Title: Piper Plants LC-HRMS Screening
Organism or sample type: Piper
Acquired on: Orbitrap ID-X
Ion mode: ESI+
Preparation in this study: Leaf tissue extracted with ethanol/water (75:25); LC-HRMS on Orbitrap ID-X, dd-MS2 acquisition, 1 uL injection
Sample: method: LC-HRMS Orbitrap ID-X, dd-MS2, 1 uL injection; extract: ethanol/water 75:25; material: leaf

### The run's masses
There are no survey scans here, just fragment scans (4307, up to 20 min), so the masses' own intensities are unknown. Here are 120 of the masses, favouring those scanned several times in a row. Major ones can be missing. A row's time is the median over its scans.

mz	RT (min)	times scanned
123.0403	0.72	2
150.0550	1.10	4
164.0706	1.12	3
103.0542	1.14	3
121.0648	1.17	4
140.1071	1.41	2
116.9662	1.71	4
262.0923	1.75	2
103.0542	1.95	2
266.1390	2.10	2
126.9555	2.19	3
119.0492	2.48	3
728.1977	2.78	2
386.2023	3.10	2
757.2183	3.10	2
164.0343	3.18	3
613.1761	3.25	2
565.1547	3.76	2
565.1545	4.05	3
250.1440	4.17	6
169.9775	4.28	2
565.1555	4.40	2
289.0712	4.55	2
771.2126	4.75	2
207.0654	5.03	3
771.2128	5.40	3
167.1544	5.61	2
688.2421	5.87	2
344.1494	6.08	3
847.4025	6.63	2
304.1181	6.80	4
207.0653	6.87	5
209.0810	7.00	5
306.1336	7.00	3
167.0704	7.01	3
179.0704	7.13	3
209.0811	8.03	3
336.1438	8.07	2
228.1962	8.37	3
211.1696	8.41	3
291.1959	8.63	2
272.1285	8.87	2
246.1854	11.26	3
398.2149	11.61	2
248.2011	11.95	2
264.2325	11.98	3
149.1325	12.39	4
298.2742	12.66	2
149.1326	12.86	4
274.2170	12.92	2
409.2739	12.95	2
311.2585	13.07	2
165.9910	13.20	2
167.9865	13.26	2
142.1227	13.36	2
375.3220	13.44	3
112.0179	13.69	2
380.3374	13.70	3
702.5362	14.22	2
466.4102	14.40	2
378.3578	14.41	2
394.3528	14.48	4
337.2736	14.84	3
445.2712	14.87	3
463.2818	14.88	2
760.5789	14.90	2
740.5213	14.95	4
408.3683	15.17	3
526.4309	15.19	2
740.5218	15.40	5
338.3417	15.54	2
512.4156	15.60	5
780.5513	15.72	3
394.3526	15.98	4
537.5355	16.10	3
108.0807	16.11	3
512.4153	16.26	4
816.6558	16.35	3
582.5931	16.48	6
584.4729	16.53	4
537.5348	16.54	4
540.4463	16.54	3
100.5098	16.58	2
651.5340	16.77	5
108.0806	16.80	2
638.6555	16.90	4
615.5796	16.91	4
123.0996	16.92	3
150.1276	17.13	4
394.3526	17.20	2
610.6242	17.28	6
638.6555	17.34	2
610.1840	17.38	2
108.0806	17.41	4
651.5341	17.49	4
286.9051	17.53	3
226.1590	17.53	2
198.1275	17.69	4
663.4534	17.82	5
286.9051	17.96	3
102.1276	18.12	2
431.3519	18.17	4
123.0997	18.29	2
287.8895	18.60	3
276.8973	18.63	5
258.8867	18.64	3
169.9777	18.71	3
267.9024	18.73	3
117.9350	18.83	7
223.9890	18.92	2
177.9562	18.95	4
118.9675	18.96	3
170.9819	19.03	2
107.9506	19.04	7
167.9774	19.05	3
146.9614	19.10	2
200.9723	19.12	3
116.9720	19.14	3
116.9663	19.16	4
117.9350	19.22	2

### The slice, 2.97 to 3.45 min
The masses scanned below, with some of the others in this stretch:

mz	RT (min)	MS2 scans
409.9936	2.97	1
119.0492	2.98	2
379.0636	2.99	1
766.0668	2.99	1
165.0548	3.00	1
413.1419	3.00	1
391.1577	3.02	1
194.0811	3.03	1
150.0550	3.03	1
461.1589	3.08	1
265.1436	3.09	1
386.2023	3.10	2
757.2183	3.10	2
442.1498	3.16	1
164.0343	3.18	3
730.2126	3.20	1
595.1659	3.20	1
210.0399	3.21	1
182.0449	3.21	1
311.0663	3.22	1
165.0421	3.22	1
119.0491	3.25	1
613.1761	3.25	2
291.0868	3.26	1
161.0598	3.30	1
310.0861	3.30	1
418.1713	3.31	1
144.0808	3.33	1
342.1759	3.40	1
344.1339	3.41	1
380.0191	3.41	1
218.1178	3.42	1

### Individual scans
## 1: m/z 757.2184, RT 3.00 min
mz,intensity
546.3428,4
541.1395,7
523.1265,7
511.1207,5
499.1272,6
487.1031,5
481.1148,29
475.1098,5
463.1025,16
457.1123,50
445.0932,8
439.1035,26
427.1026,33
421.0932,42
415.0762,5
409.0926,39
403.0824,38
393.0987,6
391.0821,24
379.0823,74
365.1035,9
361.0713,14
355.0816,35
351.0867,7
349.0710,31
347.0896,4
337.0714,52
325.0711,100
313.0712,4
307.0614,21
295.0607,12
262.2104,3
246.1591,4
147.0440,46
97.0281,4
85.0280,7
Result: The ion is C33H41O20+.
Fragment ions: 85.0280 = C4H5O2+ | 147.0440 = C9H7O2+ | 313.0712 = C17H13O6+ | 325.0711 = C18H13O6+ | 337.0714 = C19H13O6+ | 347.0896 = C21H15O5+ | 349.0710 = C20H13O6+ | 351.0867 = C20H15O6+ | 355.0816 = C19H15O7+ | 361.0713 = C21H13O6+ | 409.0926 = C22H17O8+ | 427.1026 = C22H19O9+ | 457.1123 = C23H21O10+ | 499.1272 = C18H27O16+ | 523.1265 = C20H27O16+ | 541.1395 = C20H29O17+

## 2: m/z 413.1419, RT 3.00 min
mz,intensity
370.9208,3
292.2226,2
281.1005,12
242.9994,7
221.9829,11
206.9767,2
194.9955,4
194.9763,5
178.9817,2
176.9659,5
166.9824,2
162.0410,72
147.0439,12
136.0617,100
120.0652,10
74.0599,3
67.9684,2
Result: [M+H]+ of C15H20N6O8. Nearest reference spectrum N6-Threonylcarbamoyladenosine, CC(O)C(NC(=O)Nc1ncnc2c1ncn2C1OC(CO)C(O)C1O)C(=O)O; the fit is partial, so an isomer is as likely.
Fragment ions: 74.0599 = C3H8NO+ | 120.0652 = C4H10NO3+ | 136.0617 = C5H6N5+ | 162.0410 = C6H4N5O+

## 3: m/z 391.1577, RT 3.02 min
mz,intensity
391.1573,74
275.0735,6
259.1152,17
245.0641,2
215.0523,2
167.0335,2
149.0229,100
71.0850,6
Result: C15H28NaO10+; most likely C15H28O10 as [M+Na]+. No structure assigned. Another ion of the same compound would help confirm this.
Fragment ions: 71.0850 = C5H11+ | 149.0229 = C8H5O3+ | 259.1152 = C10H20NaO6+ | 275.0735 = C9H16NaO8+ | 391.1573 = C15H28NaO10+ (precursor)

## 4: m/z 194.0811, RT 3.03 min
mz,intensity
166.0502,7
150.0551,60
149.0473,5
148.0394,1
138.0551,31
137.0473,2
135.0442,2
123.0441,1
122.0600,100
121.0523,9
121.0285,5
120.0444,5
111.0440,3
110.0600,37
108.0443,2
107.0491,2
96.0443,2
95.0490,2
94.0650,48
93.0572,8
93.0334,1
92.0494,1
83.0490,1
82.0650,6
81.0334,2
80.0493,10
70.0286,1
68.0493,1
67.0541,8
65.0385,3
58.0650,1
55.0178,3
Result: The ion is C10H12NO3+.
Fragment ions: 67.0541 = C5H7+ | 80.0493 = C5H6N+ | 82.0650 = C5H8N+ | 94.0650 = C6H8N+ | 110.0600 = C6H8NO+ | 120.0444 = C7H6NO+ | 121.0285 = C7H5O2+ | 122.0600 = C7H8NO+ | 138.0551 = C7H8NO2+ | 150.0551 = C8H8NO2+ | 166.0502 = C8H8NO3+

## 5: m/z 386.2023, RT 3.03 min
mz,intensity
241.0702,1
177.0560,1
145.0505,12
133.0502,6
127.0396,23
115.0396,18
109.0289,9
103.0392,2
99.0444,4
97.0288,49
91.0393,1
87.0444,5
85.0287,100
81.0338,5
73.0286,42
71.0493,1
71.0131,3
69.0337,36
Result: Appears at about the same time as scan 3, and together they fit one molecule, C15H28O10, as [M+Na]+ there and [M+NH4]+ here. The ion is then C15H32NO10+.
Fragment ions: 69.0337 = C4H5O+ | 73.0286 = C3H5O2+ | 81.0338 = C5H5O+ | 85.0287 = C4H5O2+ | 87.0444 = C4H7O2+ | 97.0288 = C5H5O2+ | 99.0444 = C5H7O2+ | 109.0289 = C6H5O2+ | 115.0396 = C5H7O3+ | 127.0396 = C6H7O3+ | 133.0502 = C5H9O4+

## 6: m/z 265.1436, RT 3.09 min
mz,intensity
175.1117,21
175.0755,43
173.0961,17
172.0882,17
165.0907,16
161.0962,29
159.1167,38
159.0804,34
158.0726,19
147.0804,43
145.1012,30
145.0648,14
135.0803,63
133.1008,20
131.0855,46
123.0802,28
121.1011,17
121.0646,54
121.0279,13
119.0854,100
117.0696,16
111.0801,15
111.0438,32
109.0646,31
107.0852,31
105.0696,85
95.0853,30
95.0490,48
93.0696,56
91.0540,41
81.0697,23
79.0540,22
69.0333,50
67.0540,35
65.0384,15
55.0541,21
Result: The ion is C15H21O4+.
Fragment ions: 55.0541 = C4H7+ | 65.0384 = C5H5+ | 67.0540 = C5H7+ | 69.0333 = C4H5O+ | 79.0540 = C6H7+ | 81.0697 = C6H9+ | 91.0540 = C7H7+ | 93.0696 = C7H9+ | 95.0490 = C6H7O+ | 95.0853 = C7H11+ | 105.0696 = C8H9+ | 107.0852 = C8H11+ | 109.0646 = C7H9O+ | 111.0438 = C6H7O2+ | 111.0801 = C7H11O+ | 117.0696 = C9H9+ | 119.0854 = C9H11+ | 121.0279 = C7H5O2+ | 121.0646 = C8H9O+ | 121.1011 = C9H13+ | 123.0802 = C8H11O+ | 131.0855 = C10H11+ | 133.1008 = C10H13+ | 135.0803 = C9H11O+ | 145.0648 = C10H9O+ | 145.1012 = C11H13+ | 147.0804 = C10H11O+ | 158.0726 = C11H10O+• | 159.0804 = C11H11O+ | 159.1167 = C12H15+ | 161.0962 = C11H13O+ | 165.0907 = C10H13O2+ | 172.0882 = C12H12O+• | 173.0961 = C12H13O+ | 175.0755 = C11H11O2+ | 175.1117 = C12H15O+

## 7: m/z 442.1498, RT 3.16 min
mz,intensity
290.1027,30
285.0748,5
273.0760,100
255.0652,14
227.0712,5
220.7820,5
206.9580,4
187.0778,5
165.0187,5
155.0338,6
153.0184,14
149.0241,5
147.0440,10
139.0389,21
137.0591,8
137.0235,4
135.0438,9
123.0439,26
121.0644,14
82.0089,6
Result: The ion is C23H24NO8+.
Fragment ions: 121.0644 = C8H9O+ | 123.0439 = C7H7O2+ | 135.0438 = C8H7O2+ | 137.0235 = C7H5O3+ | 137.0591 = C8H9O2+ | 139.0389 = C7H7O3+ | 147.0440 = C9H7O2+ | 153.0184 = C7H5O4+ | 155.0338 = C7H7O4+ | 165.0187 = C8H5O4+ | 255.0652 = C15H11O4+ | 273.0760 = C15H13O5+ | 285.0748 = C16H13O5+ | 290.1027 = C15H16NO5+

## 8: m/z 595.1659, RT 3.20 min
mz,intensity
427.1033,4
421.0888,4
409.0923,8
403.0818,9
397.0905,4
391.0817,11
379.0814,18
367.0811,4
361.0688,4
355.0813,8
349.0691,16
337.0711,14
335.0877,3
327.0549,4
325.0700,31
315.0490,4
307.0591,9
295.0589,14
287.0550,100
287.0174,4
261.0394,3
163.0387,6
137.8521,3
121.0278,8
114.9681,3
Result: The ion is C27H31O15+.
Fragment ions: 121.0278 = C7H5O2+ | 163.0387 = C9H7O3+ | 287.0550 = C15H11O6+ | 295.0589 = C17H11O5+ | 307.0591 = C18H11O5+ | 325.0700 = C18H13O6+ | 327.0549 = C10H15O12+ | 337.0711 = C19H13O6+ | 355.0813 = C19H15O7+ | 397.0905 = C21H17O8+

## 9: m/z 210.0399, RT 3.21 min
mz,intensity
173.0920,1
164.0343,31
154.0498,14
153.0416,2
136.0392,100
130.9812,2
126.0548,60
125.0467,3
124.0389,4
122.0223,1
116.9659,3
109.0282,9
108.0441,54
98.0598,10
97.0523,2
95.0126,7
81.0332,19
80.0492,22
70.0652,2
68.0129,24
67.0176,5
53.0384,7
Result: C9H8NO5+; most likely C9H7NO5 as [M+H]+. No structure assigned.
Fragment ions: 53.0384 = C4H5+ | 67.0176 = C4H3O+ | 68.0129 = C3H2NO+ | 80.0492 = C5H6N+ | 81.0332 = C5H5O+ | 95.0126 = C5H3O2+ | 108.0441 = C6H6NO+ | 109.0282 = C6H5O2+ | 126.0548 = C6H8NO2+ | 136.0392 = C7H6NO2+ | 154.0498 = C7H8NO3+ | 164.0343 = C8H6NO3+

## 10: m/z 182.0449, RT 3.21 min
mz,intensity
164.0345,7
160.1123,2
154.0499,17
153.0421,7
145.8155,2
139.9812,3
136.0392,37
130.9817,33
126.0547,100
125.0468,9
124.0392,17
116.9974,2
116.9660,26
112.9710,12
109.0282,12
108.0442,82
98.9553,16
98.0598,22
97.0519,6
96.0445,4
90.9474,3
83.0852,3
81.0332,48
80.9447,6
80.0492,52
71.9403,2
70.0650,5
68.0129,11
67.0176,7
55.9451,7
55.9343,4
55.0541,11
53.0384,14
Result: C8H8NO4+; most likely C8H7NO4 as [M+H]+. No structure assigned.
Candidates for C8H7NO4 [M+H]+, with the chance of each: O=C1Nc2ccc(O)cc2OC1O: 23% | none of these: 77%
Fragment ions: 53.0384 = C4H5+ | 67.0176 = C4H3O+ | 68.0129 = C3H2NO+ | 80.0492 = C5H6N+ | 81.0332 = C5H5O+ | 96.0445 = C5H6NO+ | 98.0598 = C5H8NO+ | 108.0442 = C6H6NO+ | 109.0282 = C6H5O2+ | 124.0392 = C6H6NO2+ | 126.0547 = C6H8NO2+ | 136.0392 = C7H6NO2+ | 154.0499 = C7H8NO3+ | 164.0345 = C8H6NO3+

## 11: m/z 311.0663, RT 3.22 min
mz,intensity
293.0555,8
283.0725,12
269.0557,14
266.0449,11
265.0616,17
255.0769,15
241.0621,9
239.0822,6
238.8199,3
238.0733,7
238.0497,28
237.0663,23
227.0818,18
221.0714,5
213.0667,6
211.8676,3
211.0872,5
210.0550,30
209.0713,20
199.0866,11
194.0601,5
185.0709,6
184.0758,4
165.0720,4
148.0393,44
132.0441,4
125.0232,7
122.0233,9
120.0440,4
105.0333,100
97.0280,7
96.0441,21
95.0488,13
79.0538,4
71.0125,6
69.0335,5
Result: C16H11N2O5+; most likely C16H10N2O5 as [M+H]+. No structure assigned.
Fragment ions: 69.0335 = C4H5O+ | 71.0125 = C3H3O2+ | 97.0280 = C5H5O2+ | 105.0333 = C7H5O+ | 120.0440 = C7H6NO+ | 122.0233 = C6H4NO2+ | 125.0232 = C6H5O3+ | 132.0441 = C8H6NO+ | 148.0393 = C8H6NO2+ | 194.0601 = C13H8NO+ | 209.0713 = C13H9N2O+ | 210.0550 = C13H8NO2+ | 211.0872 = C13H11N2O+ | 221.0714 = C14H9N2O+ | 227.0818 = C13H11N2O2+ | 237.0663 = C14H9N2O2+ | 238.0497 = C14H8NO3+ | 255.0769 = C14H11N2O3+ | 266.0449 = C15H8NO4+ | 269.0557 = C14H9N2O4+ | 293.0555 = C16H9N2O4+

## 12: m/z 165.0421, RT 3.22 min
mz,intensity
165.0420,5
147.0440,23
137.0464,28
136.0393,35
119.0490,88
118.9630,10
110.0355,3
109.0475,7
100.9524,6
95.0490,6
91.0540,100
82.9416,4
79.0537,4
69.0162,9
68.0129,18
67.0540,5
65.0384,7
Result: Precursor loses CO to 137.0464. Low-mass fragments fit 95.0490 C6H7O+, 91.0540 C7H7+, 68.0129 C3H2NO+. Often a marker: 91.0540 (benzyl or tropylium); isomers are possible. No formula scored well. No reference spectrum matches.

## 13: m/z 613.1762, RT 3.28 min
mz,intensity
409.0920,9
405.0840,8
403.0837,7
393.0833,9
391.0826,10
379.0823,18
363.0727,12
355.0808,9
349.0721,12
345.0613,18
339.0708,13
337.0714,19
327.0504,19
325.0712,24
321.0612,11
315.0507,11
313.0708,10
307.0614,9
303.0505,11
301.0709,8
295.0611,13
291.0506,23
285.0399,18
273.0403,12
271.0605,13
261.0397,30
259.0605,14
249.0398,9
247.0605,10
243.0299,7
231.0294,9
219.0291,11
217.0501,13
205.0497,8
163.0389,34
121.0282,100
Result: C27H33O16+; most likely C27H32O16 as [M+H]+. No structure assigned.
Candidates for C27H32O16 [M+H]+, with the chance of each: O=C(CC(=O)c1c(O)c(C2OC(CO)C(O)C(O)C2O)c(O)c(C2OC(CO)C(O)C(O)C2O)c1O)c1ccc(O)cc1: 48% | O=C1CC(O)(c2ccc(O)cc2)Oc2c1c(O)c(C1OC(CO)C(O)C(O)C1O)c(O)c2C1OC(CO)C(O)C(O)C1O: 11% | none of these: 41%
Fragment ions: 121.0282 = C7H5O2+ | 163.0389 = C9H7O3+ | 205.0497 = C11H9O4+ | 217.0501 = C12H9O4+ | 219.0291 = C11H7O5+ | 247.0605 = C13H11O5+ | 249.0398 = C12H9O6+ | 259.0605 = C14H11O5+ | 261.0397 = C13H9O6+ | 271.0605 = C15H11O5+ | 285.0399 = C15H9O6+ | 301.0709 = C16H13O6+ | 303.0505 = C15H11O7+ | 313.0708 = C17H13O6+ | 325.0712 = C18H13O6+ | 327.0504 = C17H11O7+ | 339.0708 = C15H15O9+ | 355.0808 = C19H15O7+

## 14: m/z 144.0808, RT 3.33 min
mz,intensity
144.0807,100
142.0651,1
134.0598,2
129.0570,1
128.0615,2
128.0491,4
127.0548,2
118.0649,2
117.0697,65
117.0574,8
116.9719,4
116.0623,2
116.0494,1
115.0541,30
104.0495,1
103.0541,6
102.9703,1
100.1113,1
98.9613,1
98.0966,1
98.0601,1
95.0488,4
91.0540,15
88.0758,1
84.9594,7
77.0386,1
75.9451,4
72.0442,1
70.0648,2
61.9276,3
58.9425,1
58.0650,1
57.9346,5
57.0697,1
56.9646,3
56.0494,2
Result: The ion is C10H10N+.
Fragment ions: 91.0540 = C7H7+ | 103.0541 = C8H7+ | 115.0541 = C9H7+ | 117.0574 = C8H7N+• | 117.0697 = C9H9+ | 128.0491 = C9H6N+ | 144.0807 = C10H10N+ (precursor)

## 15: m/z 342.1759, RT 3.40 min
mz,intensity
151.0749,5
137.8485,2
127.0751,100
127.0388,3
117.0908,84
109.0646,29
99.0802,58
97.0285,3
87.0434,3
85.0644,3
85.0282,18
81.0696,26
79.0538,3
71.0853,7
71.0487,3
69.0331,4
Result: C13H28NO9+; most likely C13H24O9 as [M+NH4]+. No structure assigned.
Fragment ions: 71.0853 = C5H11+ | 81.0696 = C6H9+ | 85.0282 = C4H5O2+ | 99.0802 = C6H11O+ | 109.0646 = C7H9O+ | 117.0908 = C6H13O2+ | 127.0751 = C7H11O2+ | 151.0749 = C9H11O2+

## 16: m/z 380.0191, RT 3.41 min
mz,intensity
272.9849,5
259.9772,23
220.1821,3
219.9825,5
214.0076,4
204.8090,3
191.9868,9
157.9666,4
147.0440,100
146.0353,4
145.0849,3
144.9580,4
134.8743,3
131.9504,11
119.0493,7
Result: Reads as inorganic or metal-containing ion.

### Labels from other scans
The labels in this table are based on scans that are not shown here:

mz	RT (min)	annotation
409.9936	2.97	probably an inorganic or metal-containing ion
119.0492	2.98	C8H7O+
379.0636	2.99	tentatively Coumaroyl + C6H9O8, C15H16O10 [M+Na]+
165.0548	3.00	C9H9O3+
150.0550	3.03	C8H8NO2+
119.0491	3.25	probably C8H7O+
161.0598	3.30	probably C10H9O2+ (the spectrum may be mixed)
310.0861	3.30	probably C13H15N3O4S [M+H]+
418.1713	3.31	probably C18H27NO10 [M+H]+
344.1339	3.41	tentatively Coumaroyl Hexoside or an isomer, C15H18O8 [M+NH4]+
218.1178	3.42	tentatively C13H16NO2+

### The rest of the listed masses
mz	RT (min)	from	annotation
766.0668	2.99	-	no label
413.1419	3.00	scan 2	tentatively N6-Threonylcarbamoyladenosine or an isomer, C15H20N6O8 [M+H]+
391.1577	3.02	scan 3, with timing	probably [M+Na]+ of the molecule that gives 386.2023 (C15H28O10)
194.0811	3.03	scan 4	C10H12NO3+
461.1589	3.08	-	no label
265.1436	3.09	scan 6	C15H21O4+
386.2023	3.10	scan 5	probably C15H28O10 [M+NH4]+
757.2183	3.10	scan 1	C33H41O20+
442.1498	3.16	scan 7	C23H24NO8+
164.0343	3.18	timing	probably [M+H-H2O]+ of the molecule that gives 182.0449 (C8H7NO4)
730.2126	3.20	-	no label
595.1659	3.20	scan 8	C27H31O15+
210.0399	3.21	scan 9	probably C9H7NO5 [M+H]+
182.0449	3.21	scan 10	probably C8H7NO4 [M+H]+
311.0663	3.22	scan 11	probably C16H10N2O5 [M+H]+
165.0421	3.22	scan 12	no label
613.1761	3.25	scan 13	probably C27H32O16 [M+H]+
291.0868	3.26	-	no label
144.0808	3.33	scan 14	C10H10N+
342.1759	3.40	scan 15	probably C13H24O9 [M+NH4]+
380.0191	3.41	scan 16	probably an inorganic or metal-containing ion

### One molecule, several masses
- At 3.10 min, 2 masses probably come from one molecule, C15H28O10: 386.2023 [M+NH4]+ and 391.1577 [M+Na]+.
- At 3.21 min, 2 masses probably come from one molecule, C8H7NO4: 182.0449 [M+H]+ and 164.0343 [M+H-H2O]+.